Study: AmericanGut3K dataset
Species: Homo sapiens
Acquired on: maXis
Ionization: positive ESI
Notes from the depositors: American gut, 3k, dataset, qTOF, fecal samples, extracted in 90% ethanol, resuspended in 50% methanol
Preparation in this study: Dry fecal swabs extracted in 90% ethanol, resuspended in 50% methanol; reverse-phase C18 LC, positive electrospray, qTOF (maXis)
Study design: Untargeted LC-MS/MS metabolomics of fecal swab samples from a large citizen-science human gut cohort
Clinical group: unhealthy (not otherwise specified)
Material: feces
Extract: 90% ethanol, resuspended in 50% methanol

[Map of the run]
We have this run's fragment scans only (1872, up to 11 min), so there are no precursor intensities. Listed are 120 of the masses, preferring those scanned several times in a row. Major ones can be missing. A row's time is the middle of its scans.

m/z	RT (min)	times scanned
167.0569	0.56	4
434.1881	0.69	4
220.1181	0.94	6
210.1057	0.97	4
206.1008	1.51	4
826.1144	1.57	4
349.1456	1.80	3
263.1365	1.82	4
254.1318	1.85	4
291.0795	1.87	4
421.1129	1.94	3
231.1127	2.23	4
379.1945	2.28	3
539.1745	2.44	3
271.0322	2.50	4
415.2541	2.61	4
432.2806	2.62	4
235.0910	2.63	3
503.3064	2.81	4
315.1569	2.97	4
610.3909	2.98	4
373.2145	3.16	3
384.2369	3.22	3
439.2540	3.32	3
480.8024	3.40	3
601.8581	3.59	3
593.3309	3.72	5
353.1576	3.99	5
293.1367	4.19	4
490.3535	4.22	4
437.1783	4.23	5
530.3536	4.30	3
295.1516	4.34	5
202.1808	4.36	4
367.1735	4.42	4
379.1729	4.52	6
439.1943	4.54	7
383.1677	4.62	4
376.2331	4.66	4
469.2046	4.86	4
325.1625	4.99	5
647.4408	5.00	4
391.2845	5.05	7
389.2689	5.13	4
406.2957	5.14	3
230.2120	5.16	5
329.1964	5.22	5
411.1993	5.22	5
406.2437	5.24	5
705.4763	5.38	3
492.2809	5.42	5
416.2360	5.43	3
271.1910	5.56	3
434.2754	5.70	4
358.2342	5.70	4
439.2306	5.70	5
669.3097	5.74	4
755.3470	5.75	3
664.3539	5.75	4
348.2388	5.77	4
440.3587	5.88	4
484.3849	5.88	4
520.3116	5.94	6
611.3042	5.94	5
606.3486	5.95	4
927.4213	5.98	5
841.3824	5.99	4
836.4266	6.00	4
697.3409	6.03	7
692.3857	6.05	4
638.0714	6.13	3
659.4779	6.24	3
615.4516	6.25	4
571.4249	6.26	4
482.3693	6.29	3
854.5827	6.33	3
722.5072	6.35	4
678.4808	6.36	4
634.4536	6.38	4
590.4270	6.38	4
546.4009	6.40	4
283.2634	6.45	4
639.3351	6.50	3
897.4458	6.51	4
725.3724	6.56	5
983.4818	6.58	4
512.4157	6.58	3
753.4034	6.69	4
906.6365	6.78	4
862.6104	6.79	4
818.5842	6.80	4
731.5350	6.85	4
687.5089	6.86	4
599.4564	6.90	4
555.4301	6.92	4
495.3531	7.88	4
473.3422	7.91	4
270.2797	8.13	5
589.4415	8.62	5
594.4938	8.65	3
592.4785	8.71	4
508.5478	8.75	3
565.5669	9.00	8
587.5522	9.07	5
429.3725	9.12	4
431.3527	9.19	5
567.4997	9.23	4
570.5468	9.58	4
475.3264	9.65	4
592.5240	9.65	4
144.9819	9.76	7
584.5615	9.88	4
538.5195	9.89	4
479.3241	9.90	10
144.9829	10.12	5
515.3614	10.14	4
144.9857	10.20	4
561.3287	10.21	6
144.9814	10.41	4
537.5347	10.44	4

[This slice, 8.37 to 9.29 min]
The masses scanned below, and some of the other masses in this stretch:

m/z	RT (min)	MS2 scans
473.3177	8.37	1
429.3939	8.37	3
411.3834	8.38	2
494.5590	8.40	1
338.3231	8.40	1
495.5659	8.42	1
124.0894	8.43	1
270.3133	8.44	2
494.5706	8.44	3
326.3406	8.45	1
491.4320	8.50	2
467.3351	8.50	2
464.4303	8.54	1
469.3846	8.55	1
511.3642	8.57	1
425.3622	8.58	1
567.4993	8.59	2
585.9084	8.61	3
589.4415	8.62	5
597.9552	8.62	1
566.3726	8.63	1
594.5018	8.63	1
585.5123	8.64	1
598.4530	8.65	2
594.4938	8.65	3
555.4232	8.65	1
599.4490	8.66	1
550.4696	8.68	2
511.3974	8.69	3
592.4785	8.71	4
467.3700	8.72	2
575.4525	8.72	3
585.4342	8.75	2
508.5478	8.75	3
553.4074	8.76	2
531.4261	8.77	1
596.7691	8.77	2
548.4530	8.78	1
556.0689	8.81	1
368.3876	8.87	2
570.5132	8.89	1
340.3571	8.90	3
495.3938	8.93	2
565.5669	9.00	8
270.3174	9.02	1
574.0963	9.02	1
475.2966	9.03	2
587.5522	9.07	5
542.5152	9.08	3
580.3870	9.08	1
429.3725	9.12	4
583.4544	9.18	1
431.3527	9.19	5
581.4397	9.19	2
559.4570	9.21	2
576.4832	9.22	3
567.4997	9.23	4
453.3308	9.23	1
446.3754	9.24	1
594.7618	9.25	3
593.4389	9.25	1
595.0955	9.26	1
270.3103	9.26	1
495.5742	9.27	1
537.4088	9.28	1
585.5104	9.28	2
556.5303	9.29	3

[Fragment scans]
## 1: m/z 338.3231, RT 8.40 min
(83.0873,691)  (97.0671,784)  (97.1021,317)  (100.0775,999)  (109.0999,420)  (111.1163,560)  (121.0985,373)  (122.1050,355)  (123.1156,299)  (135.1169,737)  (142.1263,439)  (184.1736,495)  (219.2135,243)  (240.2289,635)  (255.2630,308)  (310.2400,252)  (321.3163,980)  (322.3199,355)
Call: Low-mass fragments fit 135.1169 C10H15+, 111.1163 C8H15+.

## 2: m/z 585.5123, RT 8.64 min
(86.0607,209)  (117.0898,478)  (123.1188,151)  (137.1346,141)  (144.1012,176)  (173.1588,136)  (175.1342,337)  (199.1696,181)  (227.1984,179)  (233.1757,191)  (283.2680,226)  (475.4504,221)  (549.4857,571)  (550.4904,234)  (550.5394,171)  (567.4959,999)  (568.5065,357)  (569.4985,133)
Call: Tentative composition C35H69O6+. A better scan would help confirm this.

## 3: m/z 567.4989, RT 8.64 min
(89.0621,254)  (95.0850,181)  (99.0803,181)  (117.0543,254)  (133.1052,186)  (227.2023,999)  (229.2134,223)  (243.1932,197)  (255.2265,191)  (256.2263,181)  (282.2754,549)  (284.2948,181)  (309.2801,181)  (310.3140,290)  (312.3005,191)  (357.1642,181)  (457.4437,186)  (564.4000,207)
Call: Low-mass fragments fit 117.0543 C5H9O3+, 95.0850 C7H11+.

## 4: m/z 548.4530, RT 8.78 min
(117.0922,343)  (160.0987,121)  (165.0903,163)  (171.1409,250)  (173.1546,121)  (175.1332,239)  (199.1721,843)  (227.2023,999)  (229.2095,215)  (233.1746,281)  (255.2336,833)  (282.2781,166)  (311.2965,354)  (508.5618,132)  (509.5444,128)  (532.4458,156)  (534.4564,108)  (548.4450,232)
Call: Tentative composition C30H62NO7+. A better scan would help confirm this.

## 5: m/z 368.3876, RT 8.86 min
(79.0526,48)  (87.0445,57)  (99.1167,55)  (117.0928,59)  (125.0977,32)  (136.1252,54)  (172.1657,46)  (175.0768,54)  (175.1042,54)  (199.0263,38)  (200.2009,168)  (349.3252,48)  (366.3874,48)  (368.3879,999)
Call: Composition C24H50NO+; not identified further. A better scan would help confirm this.

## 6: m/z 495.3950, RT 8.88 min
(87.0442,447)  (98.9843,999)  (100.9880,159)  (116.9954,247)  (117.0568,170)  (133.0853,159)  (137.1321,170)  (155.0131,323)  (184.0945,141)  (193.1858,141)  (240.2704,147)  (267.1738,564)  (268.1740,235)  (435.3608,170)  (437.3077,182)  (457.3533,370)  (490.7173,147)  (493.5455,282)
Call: Low-mass fragments fit 137.1321 C10H17+, 87.0442 C4H7O2+.

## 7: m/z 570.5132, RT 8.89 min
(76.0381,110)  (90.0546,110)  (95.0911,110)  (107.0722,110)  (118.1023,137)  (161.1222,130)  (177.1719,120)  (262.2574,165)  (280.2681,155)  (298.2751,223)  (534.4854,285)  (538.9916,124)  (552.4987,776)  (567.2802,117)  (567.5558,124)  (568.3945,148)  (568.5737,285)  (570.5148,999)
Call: Low-mass fragments fit 90.0546 C3H8NO2+.

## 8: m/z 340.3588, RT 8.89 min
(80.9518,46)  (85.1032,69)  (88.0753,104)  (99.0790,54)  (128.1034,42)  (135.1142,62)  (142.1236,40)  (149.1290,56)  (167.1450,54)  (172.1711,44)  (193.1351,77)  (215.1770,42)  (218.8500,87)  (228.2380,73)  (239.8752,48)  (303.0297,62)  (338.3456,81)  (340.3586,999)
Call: Tentative composition C22H46NO+. A better scan would help confirm this.

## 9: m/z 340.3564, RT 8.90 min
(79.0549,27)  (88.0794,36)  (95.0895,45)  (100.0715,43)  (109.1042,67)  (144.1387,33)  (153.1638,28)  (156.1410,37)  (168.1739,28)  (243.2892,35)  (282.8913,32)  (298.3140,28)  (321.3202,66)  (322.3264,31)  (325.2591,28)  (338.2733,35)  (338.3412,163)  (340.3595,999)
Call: Low-mass fragments fit 168.1739 C11H22N+, 153.1638 C11H21+, 144.1387 C8H18NO+, 79.0549 C6H7+.

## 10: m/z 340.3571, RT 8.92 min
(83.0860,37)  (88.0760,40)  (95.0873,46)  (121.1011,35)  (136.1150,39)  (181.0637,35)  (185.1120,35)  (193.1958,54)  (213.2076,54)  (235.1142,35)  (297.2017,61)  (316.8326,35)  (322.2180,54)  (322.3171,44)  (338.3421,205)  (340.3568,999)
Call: Tentative composition C22H46NO+.

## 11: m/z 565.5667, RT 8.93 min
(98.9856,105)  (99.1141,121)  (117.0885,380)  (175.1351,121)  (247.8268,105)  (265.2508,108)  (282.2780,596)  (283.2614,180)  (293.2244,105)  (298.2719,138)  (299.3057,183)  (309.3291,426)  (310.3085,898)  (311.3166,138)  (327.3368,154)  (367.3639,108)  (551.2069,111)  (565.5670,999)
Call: Tentative composition C36H73N2O2+.
Chance of each structure for C36H72N2O2 [M+H]+: 0.21 N-[2-(hexadecanoylamino)ethyl]octadecanamide, CCCCCCCCCCCCCCCCCC(=O)NCCNC(=O)CCCCCCCCCCCCCCC | 0.10 N-[4-(hexadecanoylamino)butyl]hexadecanamide, CCCCCCCCCCCCCCCC(=O)NCCCCNC(=O)CCCCCCCCCCCCCCC | 0.69 something else
Peak assignments: 565.5670 C36H73N2O2+ precursor | 327.3368 C20H43N2O+ | 310.3085 C20H40NO+ | 299.3057 C18H39N2O+ | 298.2719 C18H36NO2+ | 283.2614 C18H35O2+ | 282.2780 C18H36NO+ | 265.2508 C18H33O+ | 175.1351 C12H17N+•

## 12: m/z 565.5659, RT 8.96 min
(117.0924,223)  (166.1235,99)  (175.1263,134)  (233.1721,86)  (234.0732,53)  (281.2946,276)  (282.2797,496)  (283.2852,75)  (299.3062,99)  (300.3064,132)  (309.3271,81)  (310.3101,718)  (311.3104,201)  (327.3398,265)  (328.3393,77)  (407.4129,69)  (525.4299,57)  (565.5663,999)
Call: C36H73N2O2+; most likely C36H72N2O2 as [M+H]+. No structure assigned.
Chance of each structure for C36H72N2O2 [M+H]+: 0.33 N-[2-(hexadecanoylamino)ethyl]octadecanamide, CCCCCCCCCCCCCCCCCC(=O)NCCNC(=O)CCCCCCCCCCCCCCC | 0.25 N-[4-(hexadecanoylamino)butyl]hexadecanamide, CCCCCCCCCCCCCCCC(=O)NCCCCNC(=O)CCCCCCCCCCCCCCC | 0.42 something else
Peak assignments: 565.5663 C36H73N2O2+ precursor | 310.3101 C20H40NO+ | 309.3271 C20H41N2+ | 299.3062 C18H39N2O+ | 282.2797 C18H36NO+ | 281.2946 C18H37N2+

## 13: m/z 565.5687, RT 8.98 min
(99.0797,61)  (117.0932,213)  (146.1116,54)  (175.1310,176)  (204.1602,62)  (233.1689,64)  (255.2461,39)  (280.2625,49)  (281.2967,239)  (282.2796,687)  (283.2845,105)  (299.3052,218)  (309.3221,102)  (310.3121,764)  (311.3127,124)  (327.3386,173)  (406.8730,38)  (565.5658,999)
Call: Composition C36H73N2O2+; not identified further. A better scan would help confirm this.

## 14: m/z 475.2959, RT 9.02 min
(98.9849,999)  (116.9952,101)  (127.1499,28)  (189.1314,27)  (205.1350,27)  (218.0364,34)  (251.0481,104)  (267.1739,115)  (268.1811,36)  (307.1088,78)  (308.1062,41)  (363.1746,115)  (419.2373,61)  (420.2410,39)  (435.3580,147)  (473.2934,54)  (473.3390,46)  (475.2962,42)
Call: Tentative composition C28H44O4P+. A better scan would help confirm this.
Peak assignments: 475.2962 C28H44O4P+ precursor | 307.1088 C16H20O4P+ (loss of C12H24) | 267.1739 C19H23O+ | 98.9849 H4O4P+

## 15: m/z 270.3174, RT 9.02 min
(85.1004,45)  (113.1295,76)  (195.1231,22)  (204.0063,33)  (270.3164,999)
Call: Composition C18H40N+; not identified further. A better scan would help confirm this.

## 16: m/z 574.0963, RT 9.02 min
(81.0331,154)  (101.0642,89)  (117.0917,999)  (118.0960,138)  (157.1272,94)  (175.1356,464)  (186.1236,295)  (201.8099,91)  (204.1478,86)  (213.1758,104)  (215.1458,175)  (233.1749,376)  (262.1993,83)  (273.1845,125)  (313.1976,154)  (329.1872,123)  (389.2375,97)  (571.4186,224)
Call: Low-mass fragments fit 117.0917 C6H13O2+.

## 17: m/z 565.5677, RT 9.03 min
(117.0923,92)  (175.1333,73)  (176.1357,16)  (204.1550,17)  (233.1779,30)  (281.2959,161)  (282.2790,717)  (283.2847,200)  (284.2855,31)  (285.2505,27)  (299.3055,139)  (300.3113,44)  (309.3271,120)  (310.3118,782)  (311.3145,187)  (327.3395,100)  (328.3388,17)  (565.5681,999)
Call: [M+H]+ of C36H72N2O2; probably N-[2-(hexadecanoylamino)ethyl]octadecanamide, CCCCCCCCCCCCCCCCCC(=O)NCCNC(=O)CCCCCCCCCCCCCCC or a near isomer.
Peak assignments: 565.5681 C36H73N2O2+ precursor | 310.3118 C20H40NO+ | 309.3271 C20H41N2+ | 299.3055 C18H39N2O+ | 282.2790 C18H36NO+ | 281.2959 C18H37N2+

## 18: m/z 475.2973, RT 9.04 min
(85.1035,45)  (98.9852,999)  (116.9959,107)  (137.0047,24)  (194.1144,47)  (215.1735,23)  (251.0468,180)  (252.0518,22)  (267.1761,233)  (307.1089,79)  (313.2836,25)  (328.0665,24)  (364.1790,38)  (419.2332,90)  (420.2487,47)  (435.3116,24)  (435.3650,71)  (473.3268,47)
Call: Tentative composition C28H44O4P+. A better scan would help confirm this.

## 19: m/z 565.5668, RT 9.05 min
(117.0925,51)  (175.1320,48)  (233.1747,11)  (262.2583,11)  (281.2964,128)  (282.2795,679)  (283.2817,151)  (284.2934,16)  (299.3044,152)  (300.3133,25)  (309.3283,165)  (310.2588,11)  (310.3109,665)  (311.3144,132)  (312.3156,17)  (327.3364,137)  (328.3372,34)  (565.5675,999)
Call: [M+H]+ of C36H72N2O2; probably N-[2-(hexadecanoylamino)ethyl]octadecanamide, CCCCCCCCCCCCCCCCCC(=O)NCCNC(=O)CCCCCCCCCCCCCCC or a near isomer.
Peak assignments: 565.5675 C36H73N2O2+ precursor | 327.3364 C20H43N2O+ | 310.3109 C20H40NO+ | 299.3044 C18H39N2O+ | 282.2795 C18H36NO+ | 281.2964 C18H37N2+

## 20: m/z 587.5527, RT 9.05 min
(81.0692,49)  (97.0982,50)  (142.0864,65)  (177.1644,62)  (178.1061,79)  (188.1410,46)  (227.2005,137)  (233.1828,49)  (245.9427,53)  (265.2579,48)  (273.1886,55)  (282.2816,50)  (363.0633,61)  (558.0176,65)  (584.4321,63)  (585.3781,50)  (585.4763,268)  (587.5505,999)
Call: Elutes with scan 17, and together they fit one molecule, C36H72N2O2, as [M+H]+ there and [M+Na]+ here. That would make the ion C36H72N2NaO2+.

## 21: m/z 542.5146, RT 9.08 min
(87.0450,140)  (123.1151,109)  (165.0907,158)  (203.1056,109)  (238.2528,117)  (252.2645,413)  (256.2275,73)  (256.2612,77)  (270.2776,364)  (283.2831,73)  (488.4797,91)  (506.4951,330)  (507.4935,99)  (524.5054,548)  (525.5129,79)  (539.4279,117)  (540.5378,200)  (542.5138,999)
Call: C33H68NO4+; most likely C33H67NO4 as [M+H]+. No structure assigned.

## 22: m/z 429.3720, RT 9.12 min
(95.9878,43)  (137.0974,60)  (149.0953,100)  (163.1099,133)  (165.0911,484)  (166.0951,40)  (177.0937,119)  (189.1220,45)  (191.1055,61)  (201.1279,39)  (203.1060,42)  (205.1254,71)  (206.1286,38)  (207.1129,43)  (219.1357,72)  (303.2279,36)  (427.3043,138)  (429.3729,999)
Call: Composition C29H49O2+; not identified further. A better scan would help confirm this.
Peak assignments: 429.3729 C29H49O2+ precursor | 203.1060 C13H15O2+ | 201.1279 C14H17O+ | 191.1055 C12H15O2+ | 165.0911 C10H13O2+ | 149.0953 C10H13O+

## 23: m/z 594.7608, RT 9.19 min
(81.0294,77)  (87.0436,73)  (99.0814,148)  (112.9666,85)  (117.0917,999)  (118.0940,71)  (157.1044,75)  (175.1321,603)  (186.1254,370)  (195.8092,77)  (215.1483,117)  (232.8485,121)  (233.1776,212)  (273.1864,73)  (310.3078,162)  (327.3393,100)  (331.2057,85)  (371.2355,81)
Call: Low-mass fragments fit 117.0917 C6H13O2+, 87.0436 C4H7O2+.

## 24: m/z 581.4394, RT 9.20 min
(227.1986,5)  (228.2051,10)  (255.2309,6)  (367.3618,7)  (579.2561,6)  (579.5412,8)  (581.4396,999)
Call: Tentative composition C32H62NaO7+. This ion alone may not settle the call.

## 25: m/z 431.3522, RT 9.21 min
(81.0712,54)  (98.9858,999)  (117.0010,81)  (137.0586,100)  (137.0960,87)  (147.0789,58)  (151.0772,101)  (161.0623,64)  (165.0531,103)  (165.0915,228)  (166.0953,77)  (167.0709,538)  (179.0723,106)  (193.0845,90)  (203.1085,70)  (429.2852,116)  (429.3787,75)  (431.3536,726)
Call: Tentative composition C28H47O3+.

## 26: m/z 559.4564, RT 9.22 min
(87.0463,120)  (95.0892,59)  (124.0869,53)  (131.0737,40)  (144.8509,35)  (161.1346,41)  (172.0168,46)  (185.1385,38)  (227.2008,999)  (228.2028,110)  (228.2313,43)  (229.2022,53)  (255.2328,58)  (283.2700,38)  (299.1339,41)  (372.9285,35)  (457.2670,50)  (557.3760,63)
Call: Tentative composition C32H63O7+.
Chance of each structure for C32H62O7 [M+H]+: 0.21 CCCCCCCCCCCC(=O)OCCOCCOCCOCCOC(=O)CCCCCCCCCCC | 0.79 something else
Peak assignments: 255.2328 C16H31O2+ | 227.2008 C14H27O2+

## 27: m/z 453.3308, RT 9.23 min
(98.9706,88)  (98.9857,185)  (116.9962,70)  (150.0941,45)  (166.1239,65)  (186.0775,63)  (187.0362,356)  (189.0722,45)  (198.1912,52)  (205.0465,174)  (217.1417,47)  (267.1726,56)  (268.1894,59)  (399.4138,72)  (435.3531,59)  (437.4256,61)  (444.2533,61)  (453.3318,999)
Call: Tentative composition C23H50O6P+. A better scan would help confirm this.

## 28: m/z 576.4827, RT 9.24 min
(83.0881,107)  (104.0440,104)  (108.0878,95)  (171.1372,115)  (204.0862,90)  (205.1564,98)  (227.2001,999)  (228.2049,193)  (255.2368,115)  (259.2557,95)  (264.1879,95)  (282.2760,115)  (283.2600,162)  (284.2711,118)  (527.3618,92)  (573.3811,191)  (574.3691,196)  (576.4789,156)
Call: Tentative composition C32H66NO7+. A better scan would help confirm this.
Peak assignments: 576.4789 C32H66NO7+ precursor | 227.2001 C14H27O2+ | 204.0862 C8H14NO5+ | 171.1372 C10H19O2+

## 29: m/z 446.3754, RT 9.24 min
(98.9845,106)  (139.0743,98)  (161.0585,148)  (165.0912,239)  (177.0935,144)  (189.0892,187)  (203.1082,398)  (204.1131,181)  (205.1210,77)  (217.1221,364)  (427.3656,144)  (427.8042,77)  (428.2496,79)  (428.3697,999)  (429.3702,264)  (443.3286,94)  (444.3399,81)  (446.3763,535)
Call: Unknown.

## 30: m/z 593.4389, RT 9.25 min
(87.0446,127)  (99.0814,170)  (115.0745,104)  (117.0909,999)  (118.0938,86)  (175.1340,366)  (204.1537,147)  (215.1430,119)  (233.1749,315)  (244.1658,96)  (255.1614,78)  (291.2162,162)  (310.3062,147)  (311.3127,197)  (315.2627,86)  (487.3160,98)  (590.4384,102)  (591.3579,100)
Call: Tentatively the lipid HexCer 24:1;O3 (C30H57NO9, [M+NH4]+). A better scan would help confirm this.
Peak assignments: 315.2627 C17H35N2O3+ | 291.2162 C15H31O5+ | 233.1749 C12H25O4+ | 215.1430 C15H19O+ | 117.0909 C6H13O2+ | 115.0745 C6H11O2+ | 87.0446 C4H7O2+

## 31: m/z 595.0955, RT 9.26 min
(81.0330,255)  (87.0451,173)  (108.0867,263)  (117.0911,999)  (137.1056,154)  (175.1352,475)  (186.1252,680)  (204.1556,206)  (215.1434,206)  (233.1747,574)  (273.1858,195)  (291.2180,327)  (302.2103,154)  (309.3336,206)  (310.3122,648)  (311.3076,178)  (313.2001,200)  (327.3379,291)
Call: Low-mass fragments fit 117.0911 C6H13O2+.

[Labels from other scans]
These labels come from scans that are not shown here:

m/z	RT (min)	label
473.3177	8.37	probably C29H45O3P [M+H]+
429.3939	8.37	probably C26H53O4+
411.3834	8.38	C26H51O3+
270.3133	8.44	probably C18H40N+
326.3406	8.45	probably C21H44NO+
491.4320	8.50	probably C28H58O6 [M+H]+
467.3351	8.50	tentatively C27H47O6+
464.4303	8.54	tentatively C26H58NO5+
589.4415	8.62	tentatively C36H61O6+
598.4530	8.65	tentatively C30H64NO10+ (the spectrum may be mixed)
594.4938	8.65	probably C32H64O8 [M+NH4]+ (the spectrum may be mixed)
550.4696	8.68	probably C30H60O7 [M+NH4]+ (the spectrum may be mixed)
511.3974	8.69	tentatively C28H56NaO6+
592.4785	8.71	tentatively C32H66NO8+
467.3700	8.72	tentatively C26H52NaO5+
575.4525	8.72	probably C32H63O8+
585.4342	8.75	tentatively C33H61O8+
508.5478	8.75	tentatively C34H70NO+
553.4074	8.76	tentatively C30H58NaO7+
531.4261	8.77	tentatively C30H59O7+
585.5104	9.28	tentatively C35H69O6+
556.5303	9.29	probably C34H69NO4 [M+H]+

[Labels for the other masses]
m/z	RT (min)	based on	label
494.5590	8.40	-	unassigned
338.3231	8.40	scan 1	unassigned
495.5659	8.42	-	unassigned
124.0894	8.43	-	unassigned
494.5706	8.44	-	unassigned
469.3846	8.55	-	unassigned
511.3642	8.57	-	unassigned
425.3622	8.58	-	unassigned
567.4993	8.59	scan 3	unassigned
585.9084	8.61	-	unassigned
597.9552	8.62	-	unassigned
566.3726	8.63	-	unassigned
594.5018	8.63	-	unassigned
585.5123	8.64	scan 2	tentatively C35H69O6+
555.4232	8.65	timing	probably [M+Na]+ of the molecule that gives 550.4696 (C30H60O7)
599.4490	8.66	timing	probably [M+Na]+ of the molecule that gives 594.4938 (C32H64O8)
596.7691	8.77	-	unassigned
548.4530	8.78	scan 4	tentatively C30H62NO7+
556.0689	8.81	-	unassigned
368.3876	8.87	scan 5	probably C24H50NO+
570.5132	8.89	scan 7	unassigned
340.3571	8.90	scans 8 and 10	tentatively C22H46NO+
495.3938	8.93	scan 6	unassigned
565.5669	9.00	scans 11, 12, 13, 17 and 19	likely N-[2-(hexadecanoylamino)ethyl]octadecanamide or an isomer, C36H72N2O2 [M+H]+, usually a lab contaminant
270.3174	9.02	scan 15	probably C18H40N+
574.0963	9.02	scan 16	unassigned
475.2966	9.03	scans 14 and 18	tentatively C28H44O4P+
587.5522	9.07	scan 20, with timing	probably [M+Na]+ of the molecule that gives 565.5669 (likely N-[2-(hexadecanoylamino)ethyl]octadecanamide or an isomer), usually a lab contaminant
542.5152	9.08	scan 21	probably C33H67NO4 [M+H]+
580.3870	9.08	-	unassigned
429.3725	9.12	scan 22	probably C29H49O2+
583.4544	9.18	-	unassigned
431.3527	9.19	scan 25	tentatively C28H47O3+
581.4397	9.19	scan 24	tentatively C32H62NaO7+
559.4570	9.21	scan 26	tentatively C32H63O7+
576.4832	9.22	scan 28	tentatively C32H66NO7+
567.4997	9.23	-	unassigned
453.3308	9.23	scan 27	tentatively C23H50O6P+
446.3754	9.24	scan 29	unassigned
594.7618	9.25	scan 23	unassigned
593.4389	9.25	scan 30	tentatively HexCer 24:1;O3, C30H57NO9 [M+NH4]+
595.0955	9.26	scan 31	unassigned
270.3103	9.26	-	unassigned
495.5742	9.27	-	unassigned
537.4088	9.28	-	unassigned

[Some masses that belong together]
- At 8.65 min, 2 masses probably come from one molecule, C32H64O8: 594.4938 [M+NH4]+ and 599.4490 [M+Na]+.
- At 8.68 min, 2 masses probably come from one molecule, C30H60O7: 550.4696 [M+NH4]+ and 555.4232 [M+Na]+.
- At 9.00 min, 2 masses probably come from one molecule, likely N-[2-(hexadecanoylamino)ethyl]octadecanamide or an isomer (C36H72N2O2), usually a lab contaminant: 565.5669 [M+H]+ and 587.5522 [M+Na]+.